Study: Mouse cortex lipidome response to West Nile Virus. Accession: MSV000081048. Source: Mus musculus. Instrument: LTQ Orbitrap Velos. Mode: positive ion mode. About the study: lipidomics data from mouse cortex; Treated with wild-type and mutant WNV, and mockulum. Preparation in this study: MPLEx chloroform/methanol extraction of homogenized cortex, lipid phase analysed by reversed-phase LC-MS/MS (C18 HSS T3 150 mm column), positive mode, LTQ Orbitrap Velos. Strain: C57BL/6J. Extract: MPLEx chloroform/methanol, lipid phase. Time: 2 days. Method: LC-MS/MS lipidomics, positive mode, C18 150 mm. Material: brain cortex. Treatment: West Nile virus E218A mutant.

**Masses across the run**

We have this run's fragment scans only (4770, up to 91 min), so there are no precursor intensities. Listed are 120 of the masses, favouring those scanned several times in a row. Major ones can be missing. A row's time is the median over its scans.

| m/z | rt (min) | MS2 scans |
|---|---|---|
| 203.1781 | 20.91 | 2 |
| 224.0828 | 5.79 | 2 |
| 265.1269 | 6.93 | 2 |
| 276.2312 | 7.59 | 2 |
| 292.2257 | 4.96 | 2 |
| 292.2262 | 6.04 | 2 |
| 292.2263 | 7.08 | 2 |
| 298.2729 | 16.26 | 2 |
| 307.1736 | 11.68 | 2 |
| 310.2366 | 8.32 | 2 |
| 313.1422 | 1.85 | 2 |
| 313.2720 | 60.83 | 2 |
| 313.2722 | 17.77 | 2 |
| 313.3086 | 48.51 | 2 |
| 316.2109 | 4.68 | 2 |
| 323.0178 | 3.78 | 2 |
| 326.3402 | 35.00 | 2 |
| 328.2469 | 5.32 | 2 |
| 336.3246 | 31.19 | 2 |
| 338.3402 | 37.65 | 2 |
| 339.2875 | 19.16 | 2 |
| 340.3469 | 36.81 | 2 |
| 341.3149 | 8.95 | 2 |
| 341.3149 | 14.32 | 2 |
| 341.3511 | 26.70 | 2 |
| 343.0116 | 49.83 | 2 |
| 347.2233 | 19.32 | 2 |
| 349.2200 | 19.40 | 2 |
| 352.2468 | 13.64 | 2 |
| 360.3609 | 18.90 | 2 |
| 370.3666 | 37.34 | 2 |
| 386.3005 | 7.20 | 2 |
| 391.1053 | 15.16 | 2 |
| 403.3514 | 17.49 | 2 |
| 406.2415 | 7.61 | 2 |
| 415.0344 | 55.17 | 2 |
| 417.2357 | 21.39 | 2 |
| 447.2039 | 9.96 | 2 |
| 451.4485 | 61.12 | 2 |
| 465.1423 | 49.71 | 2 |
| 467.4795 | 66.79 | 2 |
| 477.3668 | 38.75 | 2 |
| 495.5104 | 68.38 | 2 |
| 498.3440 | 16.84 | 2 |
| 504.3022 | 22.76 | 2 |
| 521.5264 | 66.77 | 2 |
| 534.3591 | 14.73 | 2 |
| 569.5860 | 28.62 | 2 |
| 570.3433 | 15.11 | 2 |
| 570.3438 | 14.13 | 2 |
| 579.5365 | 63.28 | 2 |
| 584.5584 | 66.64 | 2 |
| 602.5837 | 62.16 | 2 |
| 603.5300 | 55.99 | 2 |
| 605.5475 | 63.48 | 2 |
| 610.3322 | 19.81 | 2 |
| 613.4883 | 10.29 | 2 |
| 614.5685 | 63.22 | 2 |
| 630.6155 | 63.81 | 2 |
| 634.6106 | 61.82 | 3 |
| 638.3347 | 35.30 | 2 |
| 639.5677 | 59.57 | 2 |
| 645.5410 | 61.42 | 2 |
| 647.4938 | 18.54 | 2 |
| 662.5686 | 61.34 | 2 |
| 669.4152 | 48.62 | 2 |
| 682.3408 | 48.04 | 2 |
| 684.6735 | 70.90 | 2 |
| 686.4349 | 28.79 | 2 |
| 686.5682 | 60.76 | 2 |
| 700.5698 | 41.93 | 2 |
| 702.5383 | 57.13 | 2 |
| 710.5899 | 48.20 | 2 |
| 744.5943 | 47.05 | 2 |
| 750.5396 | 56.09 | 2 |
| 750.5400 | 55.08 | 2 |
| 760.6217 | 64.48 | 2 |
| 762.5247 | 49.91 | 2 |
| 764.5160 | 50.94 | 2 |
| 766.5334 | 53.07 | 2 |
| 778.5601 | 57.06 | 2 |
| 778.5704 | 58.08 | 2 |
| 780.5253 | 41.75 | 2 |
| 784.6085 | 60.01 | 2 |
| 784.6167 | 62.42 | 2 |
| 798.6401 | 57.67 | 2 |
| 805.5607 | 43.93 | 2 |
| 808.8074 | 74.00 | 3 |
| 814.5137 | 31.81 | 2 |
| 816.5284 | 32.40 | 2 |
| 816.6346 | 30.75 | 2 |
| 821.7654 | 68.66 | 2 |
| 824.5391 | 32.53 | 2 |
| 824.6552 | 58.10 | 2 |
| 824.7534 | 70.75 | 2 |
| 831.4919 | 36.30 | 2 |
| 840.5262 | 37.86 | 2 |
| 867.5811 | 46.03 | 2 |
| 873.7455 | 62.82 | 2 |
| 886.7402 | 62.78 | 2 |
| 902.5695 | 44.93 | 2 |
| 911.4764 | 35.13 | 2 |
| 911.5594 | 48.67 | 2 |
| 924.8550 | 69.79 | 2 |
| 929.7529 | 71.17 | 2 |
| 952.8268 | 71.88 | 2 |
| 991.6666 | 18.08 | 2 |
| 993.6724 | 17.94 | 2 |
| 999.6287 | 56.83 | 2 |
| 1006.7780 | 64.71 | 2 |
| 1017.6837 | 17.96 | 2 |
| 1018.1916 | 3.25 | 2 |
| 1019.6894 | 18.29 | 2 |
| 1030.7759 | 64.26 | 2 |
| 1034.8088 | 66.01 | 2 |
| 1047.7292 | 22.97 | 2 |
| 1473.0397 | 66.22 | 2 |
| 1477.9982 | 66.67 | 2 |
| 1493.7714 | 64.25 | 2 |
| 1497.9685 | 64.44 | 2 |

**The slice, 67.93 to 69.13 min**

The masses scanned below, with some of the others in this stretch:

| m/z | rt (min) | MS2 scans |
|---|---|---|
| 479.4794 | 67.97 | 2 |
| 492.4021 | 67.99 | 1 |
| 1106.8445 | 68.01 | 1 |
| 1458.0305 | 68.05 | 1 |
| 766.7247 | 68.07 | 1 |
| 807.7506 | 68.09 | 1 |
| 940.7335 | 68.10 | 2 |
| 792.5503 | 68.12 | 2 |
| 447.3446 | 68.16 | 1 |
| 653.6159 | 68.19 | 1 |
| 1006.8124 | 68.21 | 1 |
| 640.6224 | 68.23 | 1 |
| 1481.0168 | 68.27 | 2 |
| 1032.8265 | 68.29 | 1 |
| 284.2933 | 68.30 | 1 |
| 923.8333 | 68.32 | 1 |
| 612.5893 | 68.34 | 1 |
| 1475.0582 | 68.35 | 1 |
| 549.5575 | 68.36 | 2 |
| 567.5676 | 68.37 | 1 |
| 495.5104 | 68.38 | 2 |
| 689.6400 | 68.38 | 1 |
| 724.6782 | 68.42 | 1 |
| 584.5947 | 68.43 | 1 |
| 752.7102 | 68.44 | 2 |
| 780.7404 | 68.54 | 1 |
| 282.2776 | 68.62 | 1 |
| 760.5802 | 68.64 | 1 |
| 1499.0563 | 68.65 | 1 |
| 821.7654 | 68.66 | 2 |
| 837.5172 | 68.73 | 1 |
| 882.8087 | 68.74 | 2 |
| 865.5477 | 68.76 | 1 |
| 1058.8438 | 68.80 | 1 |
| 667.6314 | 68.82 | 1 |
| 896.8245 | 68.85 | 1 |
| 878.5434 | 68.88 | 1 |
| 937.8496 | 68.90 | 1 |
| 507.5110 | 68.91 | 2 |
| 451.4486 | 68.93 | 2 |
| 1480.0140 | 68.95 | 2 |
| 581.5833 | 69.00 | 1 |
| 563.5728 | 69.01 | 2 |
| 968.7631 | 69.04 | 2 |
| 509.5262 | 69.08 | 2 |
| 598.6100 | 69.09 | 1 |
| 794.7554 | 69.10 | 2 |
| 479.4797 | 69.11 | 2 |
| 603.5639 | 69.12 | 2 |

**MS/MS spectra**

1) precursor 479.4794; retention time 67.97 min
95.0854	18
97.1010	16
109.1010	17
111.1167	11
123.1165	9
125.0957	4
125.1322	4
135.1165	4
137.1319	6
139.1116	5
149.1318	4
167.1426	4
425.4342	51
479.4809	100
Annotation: Best ion formula, uncertain: C32H63O2+.
Peaks: 95.0854 = C7H11+; 97.1010 = C7H13+; 109.1010 = C8H13+; 111.1167 = C8H15+; 123.1165 = C9H15+; 125.0957 = C8H13O+; 125.1322 = C9H17+; 135.1165 = C10H15+; 137.1319 = C10H17+; 139.1116 = C9H15O+; 149.1318 = C11H17+; 167.1426 = C11H19O+; 425.4342 = C28H57O2+ (C4H6 lost); 479.4809 = C32H63O2+ (precursor)

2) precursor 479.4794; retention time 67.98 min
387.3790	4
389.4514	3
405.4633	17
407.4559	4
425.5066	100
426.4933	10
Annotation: Best ion formula, uncertain: C32H63O2+. A better scan would help confirm this. Some main peaks are unassigned, so the spectrum may be mixed.

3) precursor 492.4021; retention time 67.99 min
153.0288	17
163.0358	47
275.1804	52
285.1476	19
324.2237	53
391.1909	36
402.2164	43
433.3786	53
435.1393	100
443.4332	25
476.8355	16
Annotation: Best ion formula, uncertain: C30H54NO4+. A better scan would help confirm this.

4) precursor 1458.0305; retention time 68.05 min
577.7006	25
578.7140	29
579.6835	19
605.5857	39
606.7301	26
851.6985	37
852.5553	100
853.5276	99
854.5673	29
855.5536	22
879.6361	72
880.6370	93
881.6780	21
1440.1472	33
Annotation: Best ion formula, uncertain: C81H151O17P2+. Another ion of the same compound would help confirm this. Some main peaks are unassigned, so the spectrum may be mixed.

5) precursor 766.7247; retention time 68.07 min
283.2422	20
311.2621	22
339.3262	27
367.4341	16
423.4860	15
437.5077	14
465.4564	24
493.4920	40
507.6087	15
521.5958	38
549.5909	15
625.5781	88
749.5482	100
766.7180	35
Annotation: Best ion formula, uncertain: C48H96NO5+.

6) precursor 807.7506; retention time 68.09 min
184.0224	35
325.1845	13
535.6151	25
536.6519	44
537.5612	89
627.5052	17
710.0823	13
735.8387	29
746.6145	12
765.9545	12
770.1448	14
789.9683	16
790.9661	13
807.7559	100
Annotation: Best ion formula, uncertain: C50H99N2O5+. Another ion of the same compound would help confirm this.

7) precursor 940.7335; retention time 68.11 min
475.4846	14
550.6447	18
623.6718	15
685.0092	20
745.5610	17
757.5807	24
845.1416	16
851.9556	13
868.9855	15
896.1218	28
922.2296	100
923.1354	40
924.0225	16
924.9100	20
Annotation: Best ion formula, uncertain: C61H98NO6+.

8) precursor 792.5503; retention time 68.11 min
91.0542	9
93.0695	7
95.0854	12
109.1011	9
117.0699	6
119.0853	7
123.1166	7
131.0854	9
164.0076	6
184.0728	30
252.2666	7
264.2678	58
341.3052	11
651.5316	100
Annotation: Ion formula C45H79NO8P+; adduct and structure open. Likely class: Glycerophospholipids.
Peaks: 91.0542 = C7H7+; 93.0695 = C7H9+; 95.0854 = C7H11+; 109.1011 = C8H13+; 117.0699 = C9H9+; 119.0853 = C9H11+; 123.1166 = C9H15+; 131.0854 = C10H11+; 184.0728 = C5H15NO4P+; 264.2678 = C18H34N+; 341.3052 = C21H41O3+

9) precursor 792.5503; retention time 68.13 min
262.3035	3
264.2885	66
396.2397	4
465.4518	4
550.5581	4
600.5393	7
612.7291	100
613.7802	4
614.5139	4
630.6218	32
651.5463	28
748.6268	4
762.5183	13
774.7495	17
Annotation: Best ion formula, uncertain: C45H79NO8P+. Some main peaks are unassigned, so the spectrum may be mixed.

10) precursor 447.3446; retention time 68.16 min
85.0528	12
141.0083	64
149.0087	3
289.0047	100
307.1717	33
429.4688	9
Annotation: Best ion formula, uncertain: C28H47O4+. A better scan would help confirm this. Some main peaks are unassigned, so the spectrum may be mixed.

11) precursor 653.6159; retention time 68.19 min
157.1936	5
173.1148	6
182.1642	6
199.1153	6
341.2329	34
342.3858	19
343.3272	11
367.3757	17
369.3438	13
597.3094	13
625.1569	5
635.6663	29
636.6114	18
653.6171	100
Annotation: Best ion formula, uncertain: C40H81N2O4+. Another ion of the same compound would help confirm this.

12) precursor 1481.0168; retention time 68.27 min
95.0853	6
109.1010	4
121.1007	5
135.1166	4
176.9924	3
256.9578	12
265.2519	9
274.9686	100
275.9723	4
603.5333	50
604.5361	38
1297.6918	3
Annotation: A weak lead: CL 72:4, C81H150O17P2, [M+Na]+. The selected precursor is its M+1 isotope peak.

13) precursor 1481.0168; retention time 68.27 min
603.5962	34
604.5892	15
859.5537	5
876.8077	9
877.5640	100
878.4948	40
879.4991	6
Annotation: Best ion formula, uncertain: C81H150NaO17P2+. The selected precursor is its M+1 isotope peak.

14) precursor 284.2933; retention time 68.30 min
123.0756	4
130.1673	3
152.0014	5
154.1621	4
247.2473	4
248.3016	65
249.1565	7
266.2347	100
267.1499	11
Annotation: Best ion formula, uncertain: C18H38NO+.

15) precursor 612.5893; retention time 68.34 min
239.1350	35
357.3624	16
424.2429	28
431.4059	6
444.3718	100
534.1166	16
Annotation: C38H78NO4+; most likely C38H74O4 as [M+NH4]+. No structure assigned.

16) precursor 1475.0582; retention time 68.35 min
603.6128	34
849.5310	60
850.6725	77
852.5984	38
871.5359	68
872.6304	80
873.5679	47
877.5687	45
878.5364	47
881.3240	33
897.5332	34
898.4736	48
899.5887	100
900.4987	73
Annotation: Best ion formula, uncertain: C81H154NO17P2+. A better scan would help confirm this. Some main peaks are unassigned, so the spectrum may be mixed.

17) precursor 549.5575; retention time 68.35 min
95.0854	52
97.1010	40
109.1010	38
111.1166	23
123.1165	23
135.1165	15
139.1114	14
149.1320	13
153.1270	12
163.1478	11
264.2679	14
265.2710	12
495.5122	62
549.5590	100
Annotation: Best ion formula, uncertain: C37H73O2+. Another ion of the same compound would help confirm this.
Peaks: 95.0854 = C7H11+; 97.1010 = C7H13+; 109.1010 = C8H13+; 111.1166 = C8H15+; 123.1165 = C9H15+; 135.1165 = C10H15+; 139.1114 = C9H15O+; 149.1320 = C11H17+; 153.1270 = C10H17O+; 163.1478 = C12H19+; 495.5122 = C33H67O2+ (C4H6 lost); 549.5590 = C37H73O2+ (precursor)

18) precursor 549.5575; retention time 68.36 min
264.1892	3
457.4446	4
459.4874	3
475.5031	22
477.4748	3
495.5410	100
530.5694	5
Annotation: Best ion formula, uncertain: C37H73O2+. A better scan would help confirm this. Some main peaks are unassigned, so the spectrum may be mixed.

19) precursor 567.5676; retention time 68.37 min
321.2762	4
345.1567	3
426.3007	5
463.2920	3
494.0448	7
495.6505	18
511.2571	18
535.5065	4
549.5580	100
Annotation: Best ion formula, uncertain: C37H75O3+.
Structure candidates for C37H74O3 [M+H]+, most likely first: 2-hydroxyethyl pentatriacontanoate, CCCCCCCCCCCCCCCCCCCCCCCCCCCCCCCCCCC(=O)OCCO: 0.12; 37-hydroxyheptatriacontanoic acid, O=C(O)CCCCCCCCCCCCCCCCCCCCCCCCCCCCCCCCCCCCO: 0.04; something else: 0.84
Peaks: 549.5580 = C37H73O2+ (H2O lost)

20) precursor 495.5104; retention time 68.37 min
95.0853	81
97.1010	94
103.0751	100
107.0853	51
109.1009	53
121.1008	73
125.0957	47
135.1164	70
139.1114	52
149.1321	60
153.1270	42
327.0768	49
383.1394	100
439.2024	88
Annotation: Best ion formula, uncertain: C33H67O2+.
Peaks: 95.0853 = C7H11+; 97.1010 = C7H13+; 103.0751 = C5H11O2+; 107.0853 = C8H11+; 109.1009 = C8H13+; 121.1008 = C9H13+; 125.0957 = C8H13O+; 135.1164 = C10H15+; 139.1114 = C9H15O+; 149.1321 = C11H17+; 153.1270 = C10H17O+

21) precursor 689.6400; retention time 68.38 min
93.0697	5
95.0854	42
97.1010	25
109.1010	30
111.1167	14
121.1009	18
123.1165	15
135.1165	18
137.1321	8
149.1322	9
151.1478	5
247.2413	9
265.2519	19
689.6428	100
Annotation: Best ion formula, uncertain: C45H85O4+.
Peaks: 93.0697 = C7H9+; 95.0854 = C7H11+; 97.1010 = C7H13+; 109.1010 = C8H13+; 111.1167 = C8H15+; 121.1009 = C9H13+; 123.1165 = C9H15+; 135.1165 = C10H15+; 137.1321 = C10H17+; 149.1322 = C11H17+; 151.1478 = C11H19+; 247.2413 = C18H31+; 265.2519 = C18H33O+; 689.6428 = C45H85O4+ (precursor)

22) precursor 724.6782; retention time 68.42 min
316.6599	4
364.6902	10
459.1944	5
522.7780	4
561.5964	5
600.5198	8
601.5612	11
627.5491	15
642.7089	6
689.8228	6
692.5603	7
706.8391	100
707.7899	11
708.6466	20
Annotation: Best ion formula, uncertain: C45H90NO5+.

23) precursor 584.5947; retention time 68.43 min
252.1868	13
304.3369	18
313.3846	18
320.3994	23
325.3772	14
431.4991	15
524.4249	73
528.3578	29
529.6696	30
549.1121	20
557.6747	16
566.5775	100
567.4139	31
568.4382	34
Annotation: Best ion formula, uncertain: C37H78NO3+. Another ion of the same compound would help confirm this.

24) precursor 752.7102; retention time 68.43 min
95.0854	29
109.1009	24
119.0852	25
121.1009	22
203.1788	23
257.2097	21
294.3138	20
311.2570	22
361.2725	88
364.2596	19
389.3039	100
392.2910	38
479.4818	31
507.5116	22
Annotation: Best ion formula, uncertain: C47H94NO5+.
Peaks: 95.0854 = C7H11+; 109.1009 = C8H13+; 119.0852 = C9H11+; 121.1009 = C9H13+; 203.1788 = C15H23+; 257.2097 = C15H29O3+; 294.3138 = C20H40N+; 311.2570 = C19H35O3+; 361.2725 = C23H37O3+; 389.3039 = C25H41O3+; 479.4818 = C32H63O2+; 507.5116 = C34H67O2+

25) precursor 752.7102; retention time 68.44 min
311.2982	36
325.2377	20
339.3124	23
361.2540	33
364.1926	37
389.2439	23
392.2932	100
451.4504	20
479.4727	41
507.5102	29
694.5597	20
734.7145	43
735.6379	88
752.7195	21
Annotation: Best ion formula, uncertain: C47H94NO5+.

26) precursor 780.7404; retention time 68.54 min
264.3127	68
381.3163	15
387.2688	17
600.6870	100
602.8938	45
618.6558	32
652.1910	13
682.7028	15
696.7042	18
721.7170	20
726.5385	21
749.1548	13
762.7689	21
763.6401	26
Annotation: Best ion formula, uncertain: C49H98NO5+.

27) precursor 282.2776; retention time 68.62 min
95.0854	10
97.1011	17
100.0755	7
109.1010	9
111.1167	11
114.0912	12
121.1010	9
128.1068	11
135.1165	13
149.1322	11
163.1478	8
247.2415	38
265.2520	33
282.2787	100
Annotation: A weak lead: FA 18:1 amide, C18H35NO, [M+H]+.
Peaks: 95.0854 = C7H11+ (C11H25NO lost); 97.1011 = C7H13+ (C11H23NO lost); 100.0755 = C5H10NO+ (C13H26 lost); 109.1010 = C8H13+ (C10H23NO lost); 111.1167 = C8H15+ (C10H21NO lost); 114.0912 = C6H12NO+ (C12H24 lost); 121.1010 = C9H13+; 128.1068 = C7H14NO+ (C11H22 lost); 135.1165 = C10H15+; 149.1322 = C11H17+; 247.2415 = C18H31+ (H2O + NH3 lost); 265.2520 = C18H33O+ (NH3 lost); 282.2787 = C18H36NO+ (precursor)

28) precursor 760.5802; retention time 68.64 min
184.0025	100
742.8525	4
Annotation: Best ion formula, uncertain: C42H83NO8P+.

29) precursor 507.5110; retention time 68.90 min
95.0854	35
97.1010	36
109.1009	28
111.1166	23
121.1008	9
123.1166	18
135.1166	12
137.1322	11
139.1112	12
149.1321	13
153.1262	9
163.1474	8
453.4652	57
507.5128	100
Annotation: Best ion formula, uncertain: C34H67O2+.
Peaks: 95.0854 = C7H11+; 97.1010 = C7H13+; 109.1009 = C8H13+; 111.1166 = C8H15+; 121.1008 = C9H13+; 123.1166 = C9H15+; 135.1166 = C10H15+; 137.1322 = C10H17+; 139.1112 = C9H15O+; 149.1321 = C11H17+; 153.1262 = C10H17O+; 163.1474 = C12H19+; 453.4652 = C30H61O2+ (C4H6 lost); 507.5128 = C34H67O2+ (precursor)

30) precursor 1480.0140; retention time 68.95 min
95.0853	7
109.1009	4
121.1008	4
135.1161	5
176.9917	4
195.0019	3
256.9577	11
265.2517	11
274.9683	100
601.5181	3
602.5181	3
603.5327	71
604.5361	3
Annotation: C81H150NaO17P2+; most likely C81H150O17P2 as [M+Na]+. No structure assigned. Likely class: Glycerophospholipids.
Peaks: 95.0853 = C7H11+; 135.1161 = C10H15+; 176.9917 = C3H7NaO5P+; 256.9577 = C3H8NaO8P2+; 265.2517 = C18H33O+; 274.9683 = C3H10NaO9P2+

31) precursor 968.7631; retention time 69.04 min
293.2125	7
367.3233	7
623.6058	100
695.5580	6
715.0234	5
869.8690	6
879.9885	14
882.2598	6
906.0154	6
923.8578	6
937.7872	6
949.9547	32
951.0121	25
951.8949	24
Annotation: Ion formula C63H102NO6+; adduct and structure open. A better scan would help confirm this.

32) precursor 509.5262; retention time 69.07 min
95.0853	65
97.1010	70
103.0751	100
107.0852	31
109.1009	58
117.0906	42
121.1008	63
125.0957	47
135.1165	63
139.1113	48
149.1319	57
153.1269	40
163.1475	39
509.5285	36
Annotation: Tentatively Methyl Tritriacontanoate, CCCCCCCCCCCCCCCCCCCCCCCCCCCCCCCCC(=O)OC or a related isomer (C34H68O2, [M+H]+). Likely class: Fatty Acyls.
Structure candidates for C34H68O2 [M+H]+, most likely first: Methyl Tritriacontanoate, CCCCCCCCCCCCCCCCCCCCCCCCCCCCCCCCC(=O)OC: 0.14; decyl tetracosanoate, CCCCCCCCCCCCCCCCCCCCCCCC(=O)OCCCCCCCCCC: 0.08; octyl hexacosanoate, CCCCCCCCCCCCCCCCCCCCCCCCCC(=O)OCCCCCCCC: 0.06; something else: 0.72
Peaks: 95.0853 = C7H11+; 97.1010 = C7H13+; 103.0751 = C5H11O2+; 107.0852 = C8H11+; 109.1009 = C8H13+; 117.0906 = C6H13O2+; 121.1008 = C9H13+; 125.0957 = C8H13O+; 135.1165 = C10H15+; 139.1113 = C9H15O+; 149.1319 = C11H17+; 153.1269 = C10H17O+; 163.1475 = C12H19+; 509.5285 = C34H69O2+ (precursor)

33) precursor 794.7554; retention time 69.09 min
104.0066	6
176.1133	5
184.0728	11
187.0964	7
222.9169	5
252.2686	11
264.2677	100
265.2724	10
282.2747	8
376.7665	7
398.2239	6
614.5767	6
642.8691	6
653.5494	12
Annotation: Best ion formula, uncertain: C50H100NO5+. A better scan would help confirm this.
Peaks: 187.0964 = C9H15O4+; 252.2686 = C17H34N+; 264.2677 = C18H34N+

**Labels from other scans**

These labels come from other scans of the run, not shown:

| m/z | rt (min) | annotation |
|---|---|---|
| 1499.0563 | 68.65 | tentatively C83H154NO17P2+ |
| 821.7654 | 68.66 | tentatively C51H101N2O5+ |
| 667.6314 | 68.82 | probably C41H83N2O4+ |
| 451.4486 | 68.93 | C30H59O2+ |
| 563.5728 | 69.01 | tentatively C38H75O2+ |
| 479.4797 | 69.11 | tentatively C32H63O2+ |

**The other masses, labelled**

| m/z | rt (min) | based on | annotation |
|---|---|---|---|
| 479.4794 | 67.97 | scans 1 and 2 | tentatively C32H63O2+ |
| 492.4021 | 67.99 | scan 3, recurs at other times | tentatively C30H54NO4+ (perhaps background, or a peak's tail) |
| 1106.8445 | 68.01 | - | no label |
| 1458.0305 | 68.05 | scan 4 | tentatively C81H151O17P2+ (the spectrum may be mixed) |
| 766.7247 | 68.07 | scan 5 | tentatively C48H96NO5+ |
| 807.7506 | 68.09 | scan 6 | tentatively C50H99N2O5+ |
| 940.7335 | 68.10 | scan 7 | tentatively C61H98NO6+ |
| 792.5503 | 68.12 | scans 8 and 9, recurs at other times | C45H79NO8P+ (perhaps background, or a peak's tail) |
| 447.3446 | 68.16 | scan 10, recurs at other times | tentatively C28H47O4+ (the spectrum may be mixed) (perhaps background, or a peak's tail) |
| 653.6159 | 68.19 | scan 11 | tentatively C40H81N2O4+ |
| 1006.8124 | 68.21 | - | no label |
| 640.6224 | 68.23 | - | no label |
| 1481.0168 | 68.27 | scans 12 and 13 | perhaps an isotope peak of C81H150NaO17P2+ |
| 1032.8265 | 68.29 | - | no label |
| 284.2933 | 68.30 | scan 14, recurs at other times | tentatively C18H38NO+ (perhaps background, or a peak's tail) |
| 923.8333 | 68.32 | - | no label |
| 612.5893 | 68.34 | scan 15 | probably C38H74O4 [M+NH4]+ |
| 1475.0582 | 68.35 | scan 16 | tentatively C81H154NO17P2+ (the spectrum may be mixed) |
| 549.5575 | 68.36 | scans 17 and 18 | tentatively C37H73O2+ |
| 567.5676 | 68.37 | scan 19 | tentatively C37H75O3+ |
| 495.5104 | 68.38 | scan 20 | tentatively C33H67O2+ |
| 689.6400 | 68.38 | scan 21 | tentatively C45H85O4+ |
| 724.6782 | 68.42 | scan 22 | tentatively C45H90NO5+ |
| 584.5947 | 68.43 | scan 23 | tentatively C37H78NO3+ |
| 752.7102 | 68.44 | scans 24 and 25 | tentatively C47H94NO5+ |
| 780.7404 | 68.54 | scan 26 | tentatively C49H98NO5+ |
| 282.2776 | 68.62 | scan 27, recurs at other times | tentatively FA 18:1 amide, C18H35NO [M+H]+, usually a lab contaminant (perhaps background, or a peak's tail) |
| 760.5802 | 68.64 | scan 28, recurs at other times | tentatively C42H83NO8P+ (perhaps background, or a peak's tail) |
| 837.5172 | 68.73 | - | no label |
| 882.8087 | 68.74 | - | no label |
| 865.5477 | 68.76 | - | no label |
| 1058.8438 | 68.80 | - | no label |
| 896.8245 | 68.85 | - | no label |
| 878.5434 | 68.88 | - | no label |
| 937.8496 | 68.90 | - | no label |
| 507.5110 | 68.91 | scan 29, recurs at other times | tentatively C34H67O2+ (perhaps background, or a peak's tail) |
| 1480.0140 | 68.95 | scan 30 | probably C81H150O17P2 [M+Na]+ |
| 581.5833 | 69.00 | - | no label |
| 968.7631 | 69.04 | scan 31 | probably C63H102NO6+ |
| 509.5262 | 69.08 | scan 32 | tentatively Methyl Tritriacontanoate or an isomer, C34H68O2 [M+H]+ |
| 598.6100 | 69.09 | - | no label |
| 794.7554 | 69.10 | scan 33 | tentatively C50H100NO5+ |
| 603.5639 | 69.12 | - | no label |